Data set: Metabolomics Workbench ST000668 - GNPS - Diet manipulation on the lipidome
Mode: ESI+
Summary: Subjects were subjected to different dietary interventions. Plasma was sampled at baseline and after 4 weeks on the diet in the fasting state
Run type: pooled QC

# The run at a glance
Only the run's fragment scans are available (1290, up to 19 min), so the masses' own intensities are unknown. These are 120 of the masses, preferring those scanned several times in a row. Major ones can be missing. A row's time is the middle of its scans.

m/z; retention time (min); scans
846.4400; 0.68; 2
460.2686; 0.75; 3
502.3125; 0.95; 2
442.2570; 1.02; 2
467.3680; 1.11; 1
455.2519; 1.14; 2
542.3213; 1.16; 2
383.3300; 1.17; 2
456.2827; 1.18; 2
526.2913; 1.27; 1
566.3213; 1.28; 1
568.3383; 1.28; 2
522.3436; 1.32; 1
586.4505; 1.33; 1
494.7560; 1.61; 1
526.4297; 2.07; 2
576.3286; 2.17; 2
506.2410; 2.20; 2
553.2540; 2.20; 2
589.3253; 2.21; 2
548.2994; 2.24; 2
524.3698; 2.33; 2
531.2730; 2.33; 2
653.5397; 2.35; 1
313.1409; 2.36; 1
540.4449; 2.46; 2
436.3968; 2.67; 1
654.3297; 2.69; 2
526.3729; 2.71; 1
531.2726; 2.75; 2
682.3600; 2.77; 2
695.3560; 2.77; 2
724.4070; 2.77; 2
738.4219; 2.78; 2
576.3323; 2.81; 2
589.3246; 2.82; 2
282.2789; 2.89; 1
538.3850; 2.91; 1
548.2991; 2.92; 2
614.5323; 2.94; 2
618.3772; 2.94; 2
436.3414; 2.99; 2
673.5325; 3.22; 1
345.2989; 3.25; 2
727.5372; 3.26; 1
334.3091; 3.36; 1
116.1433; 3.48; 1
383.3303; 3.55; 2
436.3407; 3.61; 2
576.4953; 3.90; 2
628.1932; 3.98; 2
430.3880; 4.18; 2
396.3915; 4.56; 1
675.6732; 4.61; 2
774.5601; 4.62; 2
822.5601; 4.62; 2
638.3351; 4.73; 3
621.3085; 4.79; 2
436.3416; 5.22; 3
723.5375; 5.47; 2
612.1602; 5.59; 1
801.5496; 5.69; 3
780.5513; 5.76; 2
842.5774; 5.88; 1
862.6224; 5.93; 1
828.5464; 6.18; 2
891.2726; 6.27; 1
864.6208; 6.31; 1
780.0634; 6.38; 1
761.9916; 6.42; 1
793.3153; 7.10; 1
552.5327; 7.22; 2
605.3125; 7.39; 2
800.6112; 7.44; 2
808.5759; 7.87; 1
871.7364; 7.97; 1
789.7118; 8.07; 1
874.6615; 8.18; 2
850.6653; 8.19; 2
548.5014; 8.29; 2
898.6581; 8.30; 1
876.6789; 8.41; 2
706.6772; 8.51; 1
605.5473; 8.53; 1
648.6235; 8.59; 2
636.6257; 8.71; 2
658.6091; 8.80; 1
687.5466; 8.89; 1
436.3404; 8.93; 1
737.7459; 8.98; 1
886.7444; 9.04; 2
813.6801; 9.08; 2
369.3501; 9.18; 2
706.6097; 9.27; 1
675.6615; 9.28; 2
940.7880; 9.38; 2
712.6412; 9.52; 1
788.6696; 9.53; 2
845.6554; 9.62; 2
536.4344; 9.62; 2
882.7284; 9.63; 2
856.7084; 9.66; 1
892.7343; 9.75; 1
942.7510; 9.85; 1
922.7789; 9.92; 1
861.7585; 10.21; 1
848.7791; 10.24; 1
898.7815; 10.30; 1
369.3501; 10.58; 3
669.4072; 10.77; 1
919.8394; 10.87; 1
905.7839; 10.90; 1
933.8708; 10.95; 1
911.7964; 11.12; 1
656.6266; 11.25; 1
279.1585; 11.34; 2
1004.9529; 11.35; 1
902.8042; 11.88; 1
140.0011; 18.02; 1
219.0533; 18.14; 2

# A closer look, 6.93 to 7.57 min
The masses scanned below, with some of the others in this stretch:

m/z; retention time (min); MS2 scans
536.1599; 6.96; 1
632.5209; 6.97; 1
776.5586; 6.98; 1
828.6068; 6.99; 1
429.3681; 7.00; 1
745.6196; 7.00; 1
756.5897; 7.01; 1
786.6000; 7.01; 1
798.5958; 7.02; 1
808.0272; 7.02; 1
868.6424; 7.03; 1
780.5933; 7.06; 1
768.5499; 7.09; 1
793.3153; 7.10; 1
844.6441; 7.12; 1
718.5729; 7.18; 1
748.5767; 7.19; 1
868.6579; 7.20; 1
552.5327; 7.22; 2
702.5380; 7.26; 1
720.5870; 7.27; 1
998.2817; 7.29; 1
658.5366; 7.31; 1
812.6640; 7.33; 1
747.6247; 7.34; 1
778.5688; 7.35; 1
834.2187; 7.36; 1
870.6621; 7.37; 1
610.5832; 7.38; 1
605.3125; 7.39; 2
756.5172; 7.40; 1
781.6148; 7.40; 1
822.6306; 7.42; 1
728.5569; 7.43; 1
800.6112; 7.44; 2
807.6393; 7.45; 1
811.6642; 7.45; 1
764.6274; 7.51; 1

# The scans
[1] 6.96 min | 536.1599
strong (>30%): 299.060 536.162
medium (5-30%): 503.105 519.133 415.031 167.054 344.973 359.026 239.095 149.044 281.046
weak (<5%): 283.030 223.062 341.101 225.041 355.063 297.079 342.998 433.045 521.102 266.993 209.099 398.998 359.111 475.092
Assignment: Reads as siloxane background ion. Confidence 0.95.

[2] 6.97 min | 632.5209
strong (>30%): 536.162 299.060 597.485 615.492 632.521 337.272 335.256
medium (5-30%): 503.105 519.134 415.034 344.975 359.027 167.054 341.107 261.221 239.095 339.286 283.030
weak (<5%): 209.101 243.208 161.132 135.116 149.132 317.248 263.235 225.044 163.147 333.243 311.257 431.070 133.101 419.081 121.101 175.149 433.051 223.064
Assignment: The ion is C39H70NO5+. A better scan would help confirm this.

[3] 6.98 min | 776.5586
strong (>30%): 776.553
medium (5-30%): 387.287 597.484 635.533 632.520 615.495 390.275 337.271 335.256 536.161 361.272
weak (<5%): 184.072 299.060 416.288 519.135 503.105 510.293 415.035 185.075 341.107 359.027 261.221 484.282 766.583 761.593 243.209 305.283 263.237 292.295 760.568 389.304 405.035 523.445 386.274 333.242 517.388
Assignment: Tentative composition C45H79NO7P+. Confidence 0.78.
Peaks:
184.072: C5H15NO4P+
261.221: C18H29O+
335.256: C21H35O3+
337.271: C21H37O3+
361.272: C23H37O3+
387.287: C25H39O3+
390.275: C20H41NO4P+
510.293: C27H45NO6P+
776.553: C45H79NO7P+ (precursor)

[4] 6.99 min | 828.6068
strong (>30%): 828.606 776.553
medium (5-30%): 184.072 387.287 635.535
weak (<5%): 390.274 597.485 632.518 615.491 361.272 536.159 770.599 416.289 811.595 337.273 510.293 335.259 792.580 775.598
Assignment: A weak lead: PC 38:3;O, C46H86NO9P, [M+H]+. Confidence 0.63.
Peaks:
184.072: C5H15NO4P+
361.272: C23H37O3+
387.287: C25H39O3+
390.274: C20H41NO4P+
597.485: C32H70O7P+
632.518: C39H71NO3P+ loss of C7H16O6
776.553: C45H79NO7P+
828.606: C46H87NO9P+ (precursor)

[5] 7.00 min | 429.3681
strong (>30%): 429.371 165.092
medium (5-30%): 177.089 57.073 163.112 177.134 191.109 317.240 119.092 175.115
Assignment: Tentative composition C29H49O2+. This spectrum alone may not be enough to confirm it.

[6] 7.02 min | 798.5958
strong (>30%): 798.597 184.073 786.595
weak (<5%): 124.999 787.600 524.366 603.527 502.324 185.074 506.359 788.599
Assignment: The ion is C45H85NO8P+. Confidence 0.97.
Peaks:
184.073: C5H15NO4P+
798.597: C45H85NO8P+ (precursor)

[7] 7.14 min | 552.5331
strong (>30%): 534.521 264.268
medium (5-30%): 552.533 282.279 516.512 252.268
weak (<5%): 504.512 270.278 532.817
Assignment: Lipid: Cer 18:1;O2/17:0 (C35H69NO3, [M+H]+).
Peaks:
252.268: C17H34N+
264.268: C18H34N+
282.279: C18H36NO+
516.512: C35H66NO+ loss of 2 H2O
534.521: C35H68NO2+ loss of H2O
552.533: C35H70NO3+ (precursor)

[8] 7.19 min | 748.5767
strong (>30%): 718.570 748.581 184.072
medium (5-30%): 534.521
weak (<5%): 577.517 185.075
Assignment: A weak lead: PC 33:0, C41H83NO8P, [M]+. Confidence 0.64.
Peaks:
184.072: C5H15NO4P+
534.521: C35H68NO2+
718.570: C40H81NO7P+ loss of CH2O
748.581: C41H83NO8P+ (precursor)

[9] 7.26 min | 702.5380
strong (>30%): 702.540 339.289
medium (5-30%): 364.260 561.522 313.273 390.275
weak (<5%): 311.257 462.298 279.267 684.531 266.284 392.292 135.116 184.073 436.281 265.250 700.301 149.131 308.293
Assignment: The ion is C39H77NO7P+. Confidence 1.00.
Peaks:
279.267: C19H35O+
311.257: C19H35O3+
313.273: C19H37O3+
339.289: C21H39O3+
390.275: C20H41NO4P+
462.298: C23H45NO6P+
561.522: C37H69O3+ loss of C2H8NO4P
702.540: C39H77NO7P+ (precursor)

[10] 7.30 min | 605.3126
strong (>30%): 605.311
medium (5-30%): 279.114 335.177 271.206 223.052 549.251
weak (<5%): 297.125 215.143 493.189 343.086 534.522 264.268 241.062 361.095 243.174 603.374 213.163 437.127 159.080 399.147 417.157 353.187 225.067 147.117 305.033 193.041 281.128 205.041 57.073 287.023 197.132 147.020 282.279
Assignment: Level 3: C33H50O6P2 | [M+H]+ | Bis (2,4-di-tert-butylphenyl) pentaerythritol diphosphite or isomer | CC(C)(C)c1cc(C(C)(C)C)ccc1OP1OCC2(COP(Oc3ccc(C(C)(C)C)cc3C(C)(C)C)OC2)CO1.
Peaks:
159.080: C11H11O+
213.163: C16H21+
215.143: C15H19O+
223.052: C11H12O3P+
243.174: C17H23O+
271.206: C19H27O+
605.311: C33H51O6P2+ (precursor)

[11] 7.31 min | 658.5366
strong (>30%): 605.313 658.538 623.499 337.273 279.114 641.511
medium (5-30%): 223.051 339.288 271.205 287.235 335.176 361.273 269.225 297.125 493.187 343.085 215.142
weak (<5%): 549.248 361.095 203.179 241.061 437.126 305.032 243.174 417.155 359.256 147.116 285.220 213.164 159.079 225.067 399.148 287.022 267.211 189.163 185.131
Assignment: [M+NH4]+ of DG 38:6, C41H68O5 (rule-based lipid annotation).
Peaks:
203.179: C15H23+
215.142: C15H19O+
269.225: C20H29+
271.205: C19H27O+
287.235: C20H31O+
337.273: C21H37O3+
339.288: C21H39O3+
361.273: C23H37O3+
623.499: C41H67O4+ loss of H2O + NH3
641.511: C41H69O5+ loss of NH3
658.538: C41H72NO5+ (precursor)

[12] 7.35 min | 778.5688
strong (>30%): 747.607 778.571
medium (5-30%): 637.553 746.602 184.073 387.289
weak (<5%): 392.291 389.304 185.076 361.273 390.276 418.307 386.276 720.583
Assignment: Tentative composition C45H81NO7P+.

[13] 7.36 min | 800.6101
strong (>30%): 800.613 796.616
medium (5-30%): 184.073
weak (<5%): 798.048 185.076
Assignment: Tentative composition C45H87NO8P+. A better scan would help confirm this.

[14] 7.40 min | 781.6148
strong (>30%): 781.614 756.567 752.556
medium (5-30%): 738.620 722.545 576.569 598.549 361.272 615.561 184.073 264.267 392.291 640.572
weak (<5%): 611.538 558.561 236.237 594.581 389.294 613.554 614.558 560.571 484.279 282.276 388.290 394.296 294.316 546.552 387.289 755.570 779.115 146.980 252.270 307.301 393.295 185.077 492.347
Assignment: Tentative composition C43H87N2NaO6P+.

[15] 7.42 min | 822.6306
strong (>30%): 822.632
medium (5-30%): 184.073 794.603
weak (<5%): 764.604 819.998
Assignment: Tentative composition C48H89NO7P+. Confidence 0.57.
Peaks:
184.073: C5H15NO4P+
794.603: C46H85NO7P+ loss of C2H4
822.632: C48H89NO7P+ (precursor)

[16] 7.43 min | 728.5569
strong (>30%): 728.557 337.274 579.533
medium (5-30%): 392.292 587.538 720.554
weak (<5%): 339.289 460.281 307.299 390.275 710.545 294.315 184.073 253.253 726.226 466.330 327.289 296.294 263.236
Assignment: A weak lead: PE O-36:3, C41H78NO7P, [M+H]+. Confidence 0.50.
Peaks:
337.274: C21H37O3+
339.289: C21H39O3+
460.281: C23H43NO6P+
579.533: C37H71O4+ loss of C4H8NO3P
587.538: C39H71O3+ loss of C2H8NO4P
728.557: C41H79NO7P+ (precursor)

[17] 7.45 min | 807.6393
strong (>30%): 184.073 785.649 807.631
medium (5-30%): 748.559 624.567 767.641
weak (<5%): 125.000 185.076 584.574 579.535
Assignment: Tentative composition C45H89N2NaO6P+. Confidence 0.85.
Peaks:
748.559: C42H80NNaO6P+ loss of C3H9N
807.631: C45H89N2NaO6P+ (precursor)

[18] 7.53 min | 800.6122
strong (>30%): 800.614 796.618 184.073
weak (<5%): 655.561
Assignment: Tentative composition C45H87NO8P+.

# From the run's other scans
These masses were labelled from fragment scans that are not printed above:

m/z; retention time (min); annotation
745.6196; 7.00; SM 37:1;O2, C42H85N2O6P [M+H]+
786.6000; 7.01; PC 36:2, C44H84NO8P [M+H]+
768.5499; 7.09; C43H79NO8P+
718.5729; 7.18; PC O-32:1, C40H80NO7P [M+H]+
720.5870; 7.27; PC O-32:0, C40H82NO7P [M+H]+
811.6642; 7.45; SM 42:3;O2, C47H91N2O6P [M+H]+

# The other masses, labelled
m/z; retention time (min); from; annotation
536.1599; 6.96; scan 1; probably a siloxane background ion
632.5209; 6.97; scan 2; probably C39H70NO5+
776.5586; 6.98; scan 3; tentatively C45H79NO7P+
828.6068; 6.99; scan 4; tentatively PC 38:3;O, C46H86NO9P [M+H]+
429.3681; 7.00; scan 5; tentatively C29H49O2+
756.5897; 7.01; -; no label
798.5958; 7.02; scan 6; C45H85NO8P+
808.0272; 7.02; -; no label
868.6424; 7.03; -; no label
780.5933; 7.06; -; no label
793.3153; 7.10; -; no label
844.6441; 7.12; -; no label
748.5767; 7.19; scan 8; tentatively PC 33:0, C41H83NO8P [M]+
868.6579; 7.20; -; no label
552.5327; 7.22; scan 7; Cer 18:1;O2/17:0, C35H69NO3 [M+H]+
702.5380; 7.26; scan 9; C39H77NO7P+
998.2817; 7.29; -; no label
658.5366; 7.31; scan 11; DG 38:6, C41H68O5 [M+NH4]+
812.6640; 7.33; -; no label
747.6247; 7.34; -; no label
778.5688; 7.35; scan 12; tentatively C45H81NO7P+
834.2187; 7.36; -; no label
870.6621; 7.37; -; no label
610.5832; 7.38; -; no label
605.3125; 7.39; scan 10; tentatively Bis (2,4-di-tert-butylphenyl) pentaerythritol diphosphite or an isomer, C33H50O6P2 [M+H]+, usually a lab contaminant
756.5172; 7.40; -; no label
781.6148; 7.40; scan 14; tentatively C43H87N2NaO6P+
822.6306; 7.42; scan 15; tentatively C48H89NO7P+
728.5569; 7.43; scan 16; tentatively PE O-36:3, C41H78NO7P [M+H]+
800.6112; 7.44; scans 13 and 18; tentatively C45H87NO8P+
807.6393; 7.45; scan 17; tentatively C45H89N2NaO6P+
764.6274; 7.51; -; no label